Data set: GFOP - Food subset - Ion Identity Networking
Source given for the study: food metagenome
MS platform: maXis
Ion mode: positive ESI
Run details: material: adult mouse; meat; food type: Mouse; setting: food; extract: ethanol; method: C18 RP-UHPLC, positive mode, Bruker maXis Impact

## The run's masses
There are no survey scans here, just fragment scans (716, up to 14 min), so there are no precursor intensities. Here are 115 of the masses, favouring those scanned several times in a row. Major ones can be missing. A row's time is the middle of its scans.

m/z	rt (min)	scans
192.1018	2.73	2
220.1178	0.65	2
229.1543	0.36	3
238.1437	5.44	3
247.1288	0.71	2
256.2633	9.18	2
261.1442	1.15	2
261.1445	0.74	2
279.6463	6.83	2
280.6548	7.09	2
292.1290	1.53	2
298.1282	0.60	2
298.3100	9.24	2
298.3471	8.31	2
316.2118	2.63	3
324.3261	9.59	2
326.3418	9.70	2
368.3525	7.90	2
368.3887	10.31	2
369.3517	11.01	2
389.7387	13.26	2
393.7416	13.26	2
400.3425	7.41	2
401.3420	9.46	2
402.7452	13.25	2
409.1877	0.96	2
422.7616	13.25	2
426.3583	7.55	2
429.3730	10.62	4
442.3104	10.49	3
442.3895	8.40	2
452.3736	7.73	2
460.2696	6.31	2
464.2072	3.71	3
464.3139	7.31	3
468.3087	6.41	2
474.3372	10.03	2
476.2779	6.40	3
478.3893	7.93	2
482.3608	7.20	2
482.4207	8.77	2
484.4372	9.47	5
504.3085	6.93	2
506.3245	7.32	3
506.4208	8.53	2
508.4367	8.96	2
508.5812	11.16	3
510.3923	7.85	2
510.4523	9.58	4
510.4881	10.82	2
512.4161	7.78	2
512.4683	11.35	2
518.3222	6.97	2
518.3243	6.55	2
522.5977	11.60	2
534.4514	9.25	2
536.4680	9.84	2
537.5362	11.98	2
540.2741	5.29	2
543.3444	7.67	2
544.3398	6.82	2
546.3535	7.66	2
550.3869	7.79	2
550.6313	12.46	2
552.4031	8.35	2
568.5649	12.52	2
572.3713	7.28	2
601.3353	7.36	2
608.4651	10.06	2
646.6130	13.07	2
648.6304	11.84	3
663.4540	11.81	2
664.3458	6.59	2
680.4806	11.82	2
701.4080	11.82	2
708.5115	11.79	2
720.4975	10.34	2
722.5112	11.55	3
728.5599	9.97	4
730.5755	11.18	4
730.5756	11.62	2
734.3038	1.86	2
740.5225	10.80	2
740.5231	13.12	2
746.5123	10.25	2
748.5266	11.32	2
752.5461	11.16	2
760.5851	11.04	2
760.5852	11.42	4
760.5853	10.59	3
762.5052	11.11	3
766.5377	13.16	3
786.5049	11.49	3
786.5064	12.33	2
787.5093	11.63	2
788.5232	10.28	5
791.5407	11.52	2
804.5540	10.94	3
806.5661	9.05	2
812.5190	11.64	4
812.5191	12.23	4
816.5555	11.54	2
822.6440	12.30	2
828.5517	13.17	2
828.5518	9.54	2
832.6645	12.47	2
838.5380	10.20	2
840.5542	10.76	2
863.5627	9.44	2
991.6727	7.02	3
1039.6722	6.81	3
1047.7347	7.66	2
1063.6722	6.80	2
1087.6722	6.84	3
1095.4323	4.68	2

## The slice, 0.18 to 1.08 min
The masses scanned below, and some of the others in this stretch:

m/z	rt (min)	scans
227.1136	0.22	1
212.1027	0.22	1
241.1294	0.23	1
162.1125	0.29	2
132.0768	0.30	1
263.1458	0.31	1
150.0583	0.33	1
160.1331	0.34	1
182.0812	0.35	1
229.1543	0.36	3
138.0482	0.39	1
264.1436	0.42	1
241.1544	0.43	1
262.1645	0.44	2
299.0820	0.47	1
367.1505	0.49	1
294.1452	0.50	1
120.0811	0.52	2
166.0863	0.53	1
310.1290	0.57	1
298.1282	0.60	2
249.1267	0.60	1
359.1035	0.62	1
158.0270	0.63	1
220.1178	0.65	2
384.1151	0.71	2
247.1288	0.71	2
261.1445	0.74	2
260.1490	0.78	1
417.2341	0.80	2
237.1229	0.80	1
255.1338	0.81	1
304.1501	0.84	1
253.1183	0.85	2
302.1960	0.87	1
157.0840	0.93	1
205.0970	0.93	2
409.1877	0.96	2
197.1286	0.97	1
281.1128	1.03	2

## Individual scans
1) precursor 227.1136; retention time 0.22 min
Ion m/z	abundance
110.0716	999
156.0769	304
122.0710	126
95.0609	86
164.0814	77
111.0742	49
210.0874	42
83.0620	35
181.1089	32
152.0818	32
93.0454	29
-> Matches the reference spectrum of Carnosine. Formula C9H14N4O3, ion [M+H]+, structure NCCC(O)=NC(Cc1cnc[nH]1)C(=O)O. Compound class: Peptidomimetics.
Peaks:
- m/z 93.0454 C5H5N2+
- m/z 95.0609 C5H7N2+
- m/z 110.0716 C5H8N3+ histidine immonium
- m/z 122.0710 C6H8N3+
- m/z 152.0818 C7H10N3O+ loss of C2H5NO2
- m/z 156.0769 C6H10N3O2+ loss of C3H5NO
- m/z 164.0814 C8H10N3O+ loss of CH5NO2
- m/z 181.1089 C8H13N4O+ loss of CH2O2
- m/z 210.0874 C9H12N3O3+ loss of NH3

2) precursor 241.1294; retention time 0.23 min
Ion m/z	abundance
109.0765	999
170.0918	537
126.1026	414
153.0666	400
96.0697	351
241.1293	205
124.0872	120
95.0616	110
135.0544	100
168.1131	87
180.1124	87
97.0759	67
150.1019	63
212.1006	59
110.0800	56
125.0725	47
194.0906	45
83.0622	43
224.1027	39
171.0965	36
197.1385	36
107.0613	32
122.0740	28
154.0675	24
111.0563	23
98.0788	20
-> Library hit: Anserine; C10H16N4O3; [M+H]+; Cn1cncc1CC(NC(=O)CCN)C(=O)O. Class: Organic acids and derivatives / Peptidomimetics.
Peaks:
- m/z 107.0613 C6H7N2+
- m/z 109.0765 C6H9N2+
- m/z 111.0563 C5H7N2O+
- m/z 124.0872 C6H10N3+
- m/z 126.1026 C6H12N3+
- m/z 150.1019 C8H12N3+ loss of C2H5NO3
- m/z 153.0666 C7H9N2O2+ loss of C3H8N2O
- m/z 168.1131 C8H14N3O+ loss of C2H3NO2
- m/z 170.0918 C7H12N3O2+ loss of C3H5NO
- m/z 180.1124 C9H14N3O+ loss of CH3NO2
- m/z 224.1027 C10H14N3O3+ loss of NH3
- m/z 241.1293 precursor

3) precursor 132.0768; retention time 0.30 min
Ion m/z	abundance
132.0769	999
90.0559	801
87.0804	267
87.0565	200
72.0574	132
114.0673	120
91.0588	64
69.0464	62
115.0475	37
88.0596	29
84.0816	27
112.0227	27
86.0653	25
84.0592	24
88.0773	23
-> Composition C4H10N3O2+; not identified further. Likely class: Carboxylic acids and derivatives. This scan alone may not settle the call.
Peaks:
- m/z 90.0559 C3H8NO2+ loss of CH2N2
- m/z 114.0673 C4H8N3O+ loss of H2O
- m/z 132.0769 precursor

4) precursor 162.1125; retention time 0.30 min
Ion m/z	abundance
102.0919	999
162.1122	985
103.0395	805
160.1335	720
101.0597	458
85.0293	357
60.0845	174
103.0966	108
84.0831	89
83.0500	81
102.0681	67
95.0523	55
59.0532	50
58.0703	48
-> Composition C7H16NO3+; not identified further. Likely class: Organonitrogen compounds.
Peaks:
- m/z 83.0500 C5H7O+
- m/z 85.0293 C4H5O2+
- m/z 101.0597 C5H9O2+ loss of C2H7NO
- m/z 102.0919 C5H12NO+ loss of C2H4O2
- m/z 103.0395 C4H7O3+ loss of C3H9N
- m/z 162.1122 precursor

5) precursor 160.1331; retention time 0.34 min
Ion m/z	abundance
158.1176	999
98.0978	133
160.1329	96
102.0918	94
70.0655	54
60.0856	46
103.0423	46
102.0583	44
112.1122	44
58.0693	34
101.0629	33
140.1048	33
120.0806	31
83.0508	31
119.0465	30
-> Tentative composition C8H18NO2+. The call may need more than this one scan.

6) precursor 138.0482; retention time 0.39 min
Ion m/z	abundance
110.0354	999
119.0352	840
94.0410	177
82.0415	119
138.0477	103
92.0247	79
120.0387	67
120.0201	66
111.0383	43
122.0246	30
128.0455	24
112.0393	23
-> No formula scored well. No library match.

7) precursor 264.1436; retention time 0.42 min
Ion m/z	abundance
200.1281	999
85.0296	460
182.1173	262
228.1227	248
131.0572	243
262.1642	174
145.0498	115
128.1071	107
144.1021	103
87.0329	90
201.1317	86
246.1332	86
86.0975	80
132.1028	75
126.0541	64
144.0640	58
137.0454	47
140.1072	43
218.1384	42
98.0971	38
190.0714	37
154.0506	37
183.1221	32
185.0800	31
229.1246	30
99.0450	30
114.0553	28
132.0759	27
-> [M+H]+ of CAR 4:0;O2, C11H21NO6 (rule-based lipid annotation).
Peaks:
- m/z 86.0975 C5H12N+
- m/z 128.1071 C7H14NO+
- m/z 132.1028 C6H14NO2+
- m/z 137.0454 C4H9O5+
- m/z 140.1072 C8H14NO+
- m/z 144.1021 C7H14NO2+
- m/z 145.0498 C6H9O4+
- m/z 182.1173 C10H16NO2+
- m/z 200.1281 C10H18NO3+ loss of CH2O2 + H2O
- m/z 218.1384 C10H20NO4+ loss of CH2O2
- m/z 228.1227 C11H18NO4+ loss of 2 H2O
- m/z 246.1332 C11H20NO5+ loss of H2O

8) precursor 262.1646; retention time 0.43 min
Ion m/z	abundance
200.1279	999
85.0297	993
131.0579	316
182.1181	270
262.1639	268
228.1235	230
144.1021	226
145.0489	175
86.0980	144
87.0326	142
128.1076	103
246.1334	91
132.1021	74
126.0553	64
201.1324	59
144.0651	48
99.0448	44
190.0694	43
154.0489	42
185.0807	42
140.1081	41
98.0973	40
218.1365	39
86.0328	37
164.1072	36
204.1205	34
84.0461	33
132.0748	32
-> Lipid: CAR 5:0;O (C12H23NO5, [M+H]+).
Peaks:
- m/z 98.0973 C6H12N+
- m/z 99.0448 C5H7O2+
- m/z 126.0553 C6H8NO2+
- m/z 128.1076 C7H14NO+
- m/z 132.1021 C6H14NO2+
- m/z 140.1081 C8H14NO+
- m/z 144.0651 C6H10NO3+
- m/z 144.1021 C7H14NO2+
- m/z 145.0489 C6H9O4+
- m/z 182.1181 C10H16NO2+
- m/z 185.0807 C9H13O4+
- m/z 200.1279 C10H18NO3+ loss of C2H6O2
- m/z 228.1235 C11H18NO4+
- m/z 246.1334 C11H20NO5+ loss of CH4
- m/z 262.1639 precursor

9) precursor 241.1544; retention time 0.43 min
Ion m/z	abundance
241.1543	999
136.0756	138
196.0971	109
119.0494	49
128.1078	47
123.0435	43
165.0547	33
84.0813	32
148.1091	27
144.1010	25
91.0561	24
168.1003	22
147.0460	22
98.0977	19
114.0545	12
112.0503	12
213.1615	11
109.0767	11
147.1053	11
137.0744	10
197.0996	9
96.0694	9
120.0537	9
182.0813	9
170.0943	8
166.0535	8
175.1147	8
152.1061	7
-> Composition C12H21N2O3+; not identified further. Likely class: Carboxylic acids and derivatives.
Peaks:
- m/z 84.0813 C5H10N+
- m/z 109.0767 C6H9N2+
- m/z 114.0545 C5H8NO2+
- m/z 119.0494 C8H7O+
- m/z 123.0435 C7H7O2+
- m/z 128.1078 C7H14NO+
- m/z 136.0756 C8H10NO+
- m/z 182.0813 C9H12NO3+ loss of C3H9N
- m/z 196.0971 C10H14NO3+ loss of C2H7N
- m/z 241.1543 precursor

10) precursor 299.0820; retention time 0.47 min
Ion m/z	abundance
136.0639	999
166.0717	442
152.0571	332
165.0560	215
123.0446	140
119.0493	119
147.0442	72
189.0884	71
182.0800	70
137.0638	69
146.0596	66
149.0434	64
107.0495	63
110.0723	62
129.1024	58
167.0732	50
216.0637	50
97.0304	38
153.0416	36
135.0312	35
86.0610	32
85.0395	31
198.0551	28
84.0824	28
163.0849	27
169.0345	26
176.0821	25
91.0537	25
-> By mass alone: 129.1024 C6H13N2O+, 107.0495 C7H7O+. No formula scored well. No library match.

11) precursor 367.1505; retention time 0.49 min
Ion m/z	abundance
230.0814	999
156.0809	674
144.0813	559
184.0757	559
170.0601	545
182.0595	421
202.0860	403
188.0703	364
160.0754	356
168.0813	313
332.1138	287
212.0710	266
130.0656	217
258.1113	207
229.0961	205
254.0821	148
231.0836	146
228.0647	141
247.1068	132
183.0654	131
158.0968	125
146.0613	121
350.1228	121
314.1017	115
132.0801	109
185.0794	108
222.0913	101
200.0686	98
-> C17H22N2O7, [M+H]+: 1-beta-D-Glucopyranosyl-L-tryptophan or an isomer (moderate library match). c1cccc2c(CC(N)C(=O)O)cn(C3OC(CO)C(O)C(O)C3O)c12. Compound class: Nucleosides, nucleotides, and analogues > Nucleoside and nucleotide analogues.
Peaks:
- m/z 130.0656 C9H8N+
- m/z 132.0801 C9H10N+
- m/z 144.0813 C10H10N+
- m/z 156.0809 C11H10N+
- m/z 158.0968 C11H12N+
- m/z 160.0754 C10H10NO+
- m/z 168.0813 C12H10N+
- m/z 170.0601 C11H8NO+
- m/z 182.0595 C12H8NO+
- m/z 184.0757 C12H10NO+
- m/z 188.0703 C11H10NO2+
- m/z 202.0860 C12H12NO2+
- m/z 222.0913 C15H12NO+
- m/z 230.0814 C13H12NO3+
- m/z 314.1017 C17H16NO5+ loss of 2 H2O + NH3
- m/z 332.1138 C17H18NO6+ loss of H2O + NH3

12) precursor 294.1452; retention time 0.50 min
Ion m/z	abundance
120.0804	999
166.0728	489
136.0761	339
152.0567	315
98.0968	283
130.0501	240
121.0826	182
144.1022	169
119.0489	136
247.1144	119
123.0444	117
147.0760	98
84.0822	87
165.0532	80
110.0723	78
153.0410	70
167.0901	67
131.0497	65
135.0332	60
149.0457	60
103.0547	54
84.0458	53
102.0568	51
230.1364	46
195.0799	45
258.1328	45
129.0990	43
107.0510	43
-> Likely formula C14H19N3O4 ([M+H]+, ion C14H20N3O4+). Likely class: Carboxylic acids and derivatives.
Peaks:
- m/z 98.0968 C6H12N+
- m/z 103.0547 C8H7+
- m/z 110.0723 C5H8N3+
- m/z 119.0489 C8H7O+
- m/z 120.0804 C8H10N+
- m/z 123.0444 C7H7O2+
- m/z 130.0501 C5H8NO3+
- m/z 131.0497 C9H7O+
- m/z 136.0761 C8H10NO+
- m/z 144.1022 C7H14NO2+
- m/z 147.0760 C5H11N2O3+
Ranked candidates for C14H19N3O4 [M+H]+:
- Phe-Gln, NC(=O)CCC(NC(=O)C(N)Cc1ccccc1)C(=O)O: 24%
- Phe-Gly-Ala, CC(NC(=O)CNC(=O)C(N)Cc1ccccc1)C(=O)O: 6%
- Phe-Ala-Gly, CC(NC(=O)C(N)Cc1ccccc1)C(=O)NCC(=O)O: 5%
- not listed: 65%

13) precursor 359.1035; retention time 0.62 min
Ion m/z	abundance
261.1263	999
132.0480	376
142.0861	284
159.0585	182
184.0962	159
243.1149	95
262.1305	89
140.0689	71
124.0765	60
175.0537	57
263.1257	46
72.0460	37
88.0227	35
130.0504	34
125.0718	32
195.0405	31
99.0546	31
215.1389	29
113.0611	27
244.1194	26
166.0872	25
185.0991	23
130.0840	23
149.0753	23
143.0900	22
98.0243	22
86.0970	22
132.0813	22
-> Likely Phosphopantetheine, CC(C)(COP(=O)(O)O)C(O)C(=O)NCCC(=O)NCCS (C11H23N2O7PS, [M+H]+).
Peaks:
- m/z 124.0765 C7H10NO+
- m/z 132.0480 C5H10NOS+
- m/z 142.0861 C7H12NO2+
- m/z 159.0585 C6H11N2OS+
- m/z 175.0537 C6H11N2O2S+
- m/z 184.0962 C9H14NO3+
- m/z 261.1263 C11H21N2O3S+ loss of H3PO4
Ranked candidates for C11H23N2O7PS [M+H]+:
- Phosphopantetheine, CC(C)(COP(=O)(O)O)C(O)C(=O)NCCC(=O)NCCS: 78%
- not listed: 22%

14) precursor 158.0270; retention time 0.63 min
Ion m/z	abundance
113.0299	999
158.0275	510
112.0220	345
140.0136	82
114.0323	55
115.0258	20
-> Likely Cc1ncsc1CC(=O)O (C6H7NO2S, [M+H]+).
Peaks:
- m/z 112.0220 C5H6NS+ loss of CH2O2
- m/z 158.0275 precursor
Ranked candidates for C6H7NO2S [M+H]+:
- Cc1ncsc1CC(=O)O: 74%
- not listed: 26%

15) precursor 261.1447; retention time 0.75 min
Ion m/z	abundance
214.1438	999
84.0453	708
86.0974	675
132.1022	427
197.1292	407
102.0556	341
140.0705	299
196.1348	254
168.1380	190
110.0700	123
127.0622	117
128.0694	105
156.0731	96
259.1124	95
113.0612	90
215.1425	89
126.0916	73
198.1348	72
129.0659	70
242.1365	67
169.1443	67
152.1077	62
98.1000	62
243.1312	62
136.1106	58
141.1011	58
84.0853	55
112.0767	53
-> Likely formula C11H20N2O5 ([M+H]+, ion C11H21N2O5+). Likely class: Carboxylic acids and derivatives.
Peaks:
- m/z 84.0453 C4H6NO+
- m/z 86.0974 C5H12N+
- m/z 102.0556 C4H8NO2+
- m/z 112.0767 C6H10NO+
- m/z 126.0916 C7H12NO+
- m/z 129.0659 C5H9N2O2+
- m/z 132.1022 C6H14NO2+
- m/z 140.0705 C7H10NO2+
- m/z 152.1077 C9H14NO+
- m/z 168.1380 C10H18NO+ loss of CH3NO4
- m/z 197.1292 C10H17N2O2+ loss of CH2O2 + H2O
Ranked candidates for C11H20N2O5 [M+H]+:
- Glu-Leu, CC(C)CC(NC(=O)C(N)CCC(=O)O)C(=O)O: 8%
- glutamylisoleucine, CCC(C)C(NC(=O)C(N)CCC(=O)O)C(=O)O: 5%
- gamma-Glu-Ile, CCC(C)C(NC(=O)CCC(N)C(=O)O)C(=O)O: 4%
- not listed: 83%

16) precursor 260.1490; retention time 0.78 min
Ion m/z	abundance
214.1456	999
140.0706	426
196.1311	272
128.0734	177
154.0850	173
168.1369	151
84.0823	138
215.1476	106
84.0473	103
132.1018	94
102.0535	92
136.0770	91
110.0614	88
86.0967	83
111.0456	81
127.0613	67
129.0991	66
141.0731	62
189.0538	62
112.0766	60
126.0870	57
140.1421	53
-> Tentative composition C12H22NO5+. The call may need more than this one scan.

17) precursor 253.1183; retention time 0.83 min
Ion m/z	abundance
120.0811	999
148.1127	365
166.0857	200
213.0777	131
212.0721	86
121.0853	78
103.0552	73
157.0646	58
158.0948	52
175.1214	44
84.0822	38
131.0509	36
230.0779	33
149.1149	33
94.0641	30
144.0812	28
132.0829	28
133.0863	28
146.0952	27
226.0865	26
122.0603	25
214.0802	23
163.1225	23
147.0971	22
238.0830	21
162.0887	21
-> Tentatively Ser-phe, NC(CO)C(=O)NC(Cc1ccccc1)C(=O)O or a related isomer (C12H16N2O4, [M+H]+). Likely class: Carboxylic acids and derivatives.
Peaks:
- m/z 103.0552 C8H7+
- m/z 120.0811 C8H10N+
- m/z 148.1127 C10H14N+
- m/z 157.0646 C11H9O+
- m/z 166.0857 C9H12NO2+ loss of C3H5NO2
Ranked candidates for C12H16N2O4 [M+H]+:
- Ser-phe, NC(CO)C(=O)NC(Cc1ccccc1)C(=O)O: 38%
- H-Phe-Ser-OH, NC(Cc1ccccc1)C(=O)NC(CO)C(=O)O: 3%
- not listed: 59%

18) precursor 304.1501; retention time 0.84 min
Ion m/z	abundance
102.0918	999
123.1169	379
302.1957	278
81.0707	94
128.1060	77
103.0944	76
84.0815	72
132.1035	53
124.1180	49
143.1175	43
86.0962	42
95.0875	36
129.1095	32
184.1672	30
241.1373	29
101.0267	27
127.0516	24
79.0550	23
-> Tentative composition C12H22N3O6+.
Peaks:
- m/z 81.0707 C6H9+
- m/z 84.0815 C5H10N+
- m/z 86.0962 C5H12N+
- m/z 102.0918 C5H12NO+
- m/z 123.1169 C9H15+
- m/z 143.1175 C7H15N2O+
Ranked candidates for C12H21N3O6 [M+H]+:
- Asp-Gly-Leu, CC(C)CC(NC(=O)CNC(=O)C(N)CC(=O)O)C(=O)O: 21%
- Asp-Gly-Ile, CCC(C)C(NC(=O)CNC(=O)C(N)CC(=O)O)C(=O)O: 8%
- not listed: 71%

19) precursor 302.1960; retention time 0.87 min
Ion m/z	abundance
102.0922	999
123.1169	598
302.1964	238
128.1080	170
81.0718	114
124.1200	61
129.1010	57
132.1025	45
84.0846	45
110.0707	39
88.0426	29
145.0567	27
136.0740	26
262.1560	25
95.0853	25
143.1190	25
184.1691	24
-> Tentatively CC1(C)CC(OC(=O)CCC(=O)O)CC(C)(C)N1CCO (C15H27NO5, [M+H]+).
Peaks:
- m/z 102.0922 C5H12NO+
- m/z 123.1169 C9H15+
- m/z 128.1080 C7H14NO+
- m/z 132.1025 C6H14NO2+
- m/z 302.1964 precursor
Ranked candidates for C15H27NO5 [M+H]+:
- CC1(C)CC(OC(=O)CCC(=O)O)CC(C)(C)N1CCO: 64%
- CC1(C)CC(O)CC(C)(C)N1CCOC(=O)CCC(=O)O: 5%
- CCON1C(C)(C)CC(OC(=O)CCC(=O)O)CC1(C)C: 4%
- CC(O)N1C(C)(C)CC(OC(=O)CCC(=O)O)CC1(C)C: 3%
- not listed: 24%

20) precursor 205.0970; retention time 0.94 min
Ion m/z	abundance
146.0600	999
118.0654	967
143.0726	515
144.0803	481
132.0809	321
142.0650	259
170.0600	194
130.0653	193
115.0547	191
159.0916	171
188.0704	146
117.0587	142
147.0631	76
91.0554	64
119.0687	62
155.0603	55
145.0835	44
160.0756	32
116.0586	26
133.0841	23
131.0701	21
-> Neutral formula C11H12N2O2 ([M+H]+); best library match Tryptophan, SMILES NC(Cc1c[nH]c2ccccc12)C(=O)O. Class: Indoles and derivatives.
Peaks:
- m/z 115.0547 C9H7+ loss of C2H6N2O2
- m/z 118.0654 C8H8N+ loss of C3H5NO2
- m/z 130.0653 C9H8N+ indolylmethyl (quinolinium)
- m/z 132.0809 C9H10N+ loss of C2H3NO2
- m/z 142.0650 C10H8N+ loss of CH5NO2
- m/z 143.0726 C10H9N+•
- m/z 144.0803 C10H10N+ loss of CH3NO2
- m/z 146.0600 C9H8NO+ loss of C2H5NO
- m/z 159.0916 C10H11N2+ tryptophan immonium
- m/z 170.0600 C11H8NO+ loss of H2O + NH3
- m/z 188.0704 C11H10NO2+ loss of NH3

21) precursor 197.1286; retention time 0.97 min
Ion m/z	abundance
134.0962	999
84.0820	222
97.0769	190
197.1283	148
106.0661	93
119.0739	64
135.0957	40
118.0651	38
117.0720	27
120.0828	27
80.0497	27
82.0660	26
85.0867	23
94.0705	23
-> Tentatively alpha-Amino-1H-pyrrole-1-hexanoic acid, NC(CCCCn1cccc1)C(=O)O (C10H16N2O2, [M+H]+). Likely class: Carboxylic acids and derivatives.
Peaks:
- m/z 97.0769 C5H9N2+
- m/z 106.0661 C7H8N+ loss of C3H9NO2
- m/z 134.0962 C9H12N+ loss of CH5NO2
- m/z 197.1283 precursor
Ranked candidates for C10H16N2O2 [M+H]+:
- alpha-Amino-1H-pyrrole-1-hexanoic acid, NC(CCCCn1cccc1)C(=O)O: 58%
- 2-amino-6-(1H-pyrrol-2-yl)hexanoic acid, NC(CCCCc1ccc[nH]1)C(=O)O: 5%
- not listed: 37%

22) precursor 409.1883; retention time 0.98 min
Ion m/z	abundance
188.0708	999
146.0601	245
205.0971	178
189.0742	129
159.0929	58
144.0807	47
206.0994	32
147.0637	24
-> Elutes with scan 20, and together they fit one molecule, C11H12N2O2, as [M+H]+ there and [2M+H]+ here. That would make the ion C22H25N4O4+.
Peaks:
- m/z 144.0807 C10H10N+
- m/z 146.0601 C9H8NO+
- m/z 159.0929 C10H11N2+
- m/z 188.0708 C11H10NO2+
- m/z 205.0971 C11H13N2O2+

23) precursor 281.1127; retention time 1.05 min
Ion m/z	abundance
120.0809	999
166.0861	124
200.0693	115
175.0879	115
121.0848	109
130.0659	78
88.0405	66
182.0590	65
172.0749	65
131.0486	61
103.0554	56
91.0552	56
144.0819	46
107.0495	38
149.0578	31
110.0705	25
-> Neutral formula C13H16N2O5 ([M+H]+); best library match Asp-Phe, SMILES NC(CC(=O)O)C(O)=NC(Cc1ccccc1)C(=O)O. Compound class: Carboxylic acids and derivatives.
Peaks:
- m/z 91.0552 C7H7+ benzyl/tropylium
- m/z 107.0495 C7H7O+
- m/z 120.0809 C8H10N+ phenylalanine immonium
- m/z 130.0659 C9H8N+
- m/z 131.0486 C9H7O+
- m/z 144.0819 C10H10N+
- m/z 166.0861 C9H12NO2+

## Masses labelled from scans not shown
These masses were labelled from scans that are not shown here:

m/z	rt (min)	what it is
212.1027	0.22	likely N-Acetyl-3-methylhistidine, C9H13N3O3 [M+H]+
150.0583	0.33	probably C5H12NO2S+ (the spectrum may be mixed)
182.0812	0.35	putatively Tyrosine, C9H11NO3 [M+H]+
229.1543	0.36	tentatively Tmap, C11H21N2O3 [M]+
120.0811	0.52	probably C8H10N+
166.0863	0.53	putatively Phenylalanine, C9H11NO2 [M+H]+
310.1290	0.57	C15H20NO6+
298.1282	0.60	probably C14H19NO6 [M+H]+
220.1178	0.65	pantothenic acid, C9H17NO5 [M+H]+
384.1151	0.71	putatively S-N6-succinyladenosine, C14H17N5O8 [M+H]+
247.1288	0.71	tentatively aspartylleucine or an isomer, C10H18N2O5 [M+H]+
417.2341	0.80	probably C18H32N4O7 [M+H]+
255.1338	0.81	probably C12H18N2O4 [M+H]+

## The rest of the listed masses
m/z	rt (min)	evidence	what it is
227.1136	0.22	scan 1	putatively Carnosine, C9H14N4O3 [M+H]+
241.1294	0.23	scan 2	putatively Anserine, C10H16N4O3 [M+H]+
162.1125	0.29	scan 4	C7H16NO3+
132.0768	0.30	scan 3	probably C4H10N3O2+
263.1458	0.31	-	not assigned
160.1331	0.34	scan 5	tentatively C8H18NO2+
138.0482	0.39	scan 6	not assigned
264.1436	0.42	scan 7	CAR 4:0;O2, C11H21NO6 [M+H]+
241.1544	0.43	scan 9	C12H21N2O3+
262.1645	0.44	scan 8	CAR 5:0;O, C12H23NO5 [M+H]+
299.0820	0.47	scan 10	not assigned
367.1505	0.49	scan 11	tentatively 1-beta-D-Glucopyranosyl-L-tryptophan or an isomer, C17H22N2O7 [M+H]+
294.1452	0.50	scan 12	probably C14H19N3O4 [M+H]+
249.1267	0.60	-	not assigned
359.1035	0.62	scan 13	likely Phosphopantetheine, C11H23N2O7PS [M+H]+
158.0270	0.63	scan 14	likely Cc1ncsc1CC(=O)O, C6H7NO2S [M+H]+
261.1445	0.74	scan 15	probably C11H20N2O5 [M+H]+
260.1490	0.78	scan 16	tentatively C12H22NO5+
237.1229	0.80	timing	probably [M+H-H2O]+ of the molecule that gives 255.1338 (C12H18N2O4)
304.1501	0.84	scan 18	tentatively C12H22N3O6+
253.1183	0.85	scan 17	tentatively Ser-phe or an isomer, C12H16N2O4 [M+H]+
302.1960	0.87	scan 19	tentatively CC1(C)CC(OC(=O)CCC(=O)O)CC(C)(C)N1CCO, C15H27NO5 [M+H]+, usually a lab contaminant
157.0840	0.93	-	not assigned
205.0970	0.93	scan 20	putatively Tryptophan, C11H12N2O2 [M+H]+
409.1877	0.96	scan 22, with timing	probably [2M+H]+ of the molecule that gives 205.0970 (putatively Tryptophan)
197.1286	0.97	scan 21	tentatively alpha-Amino-1H-pyrrole-1-hexanoic acid, C10H16N2O2 [M+H]+
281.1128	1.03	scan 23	putatively Asp-Phe, C13H16N2O5 [M+H]+

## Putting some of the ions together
- At 0.81 min, 2 masses probably come from one molecule, C12H18N2O4: 255.1338 [M+H]+ and 237.1229 [M+H-H2O]+.
- At 0.93 min, 2 masses probably come from one molecule, putatively Tryptophan (C11H12N2O2): 205.0970 [M+H]+ and 409.1877 [2M+H]+.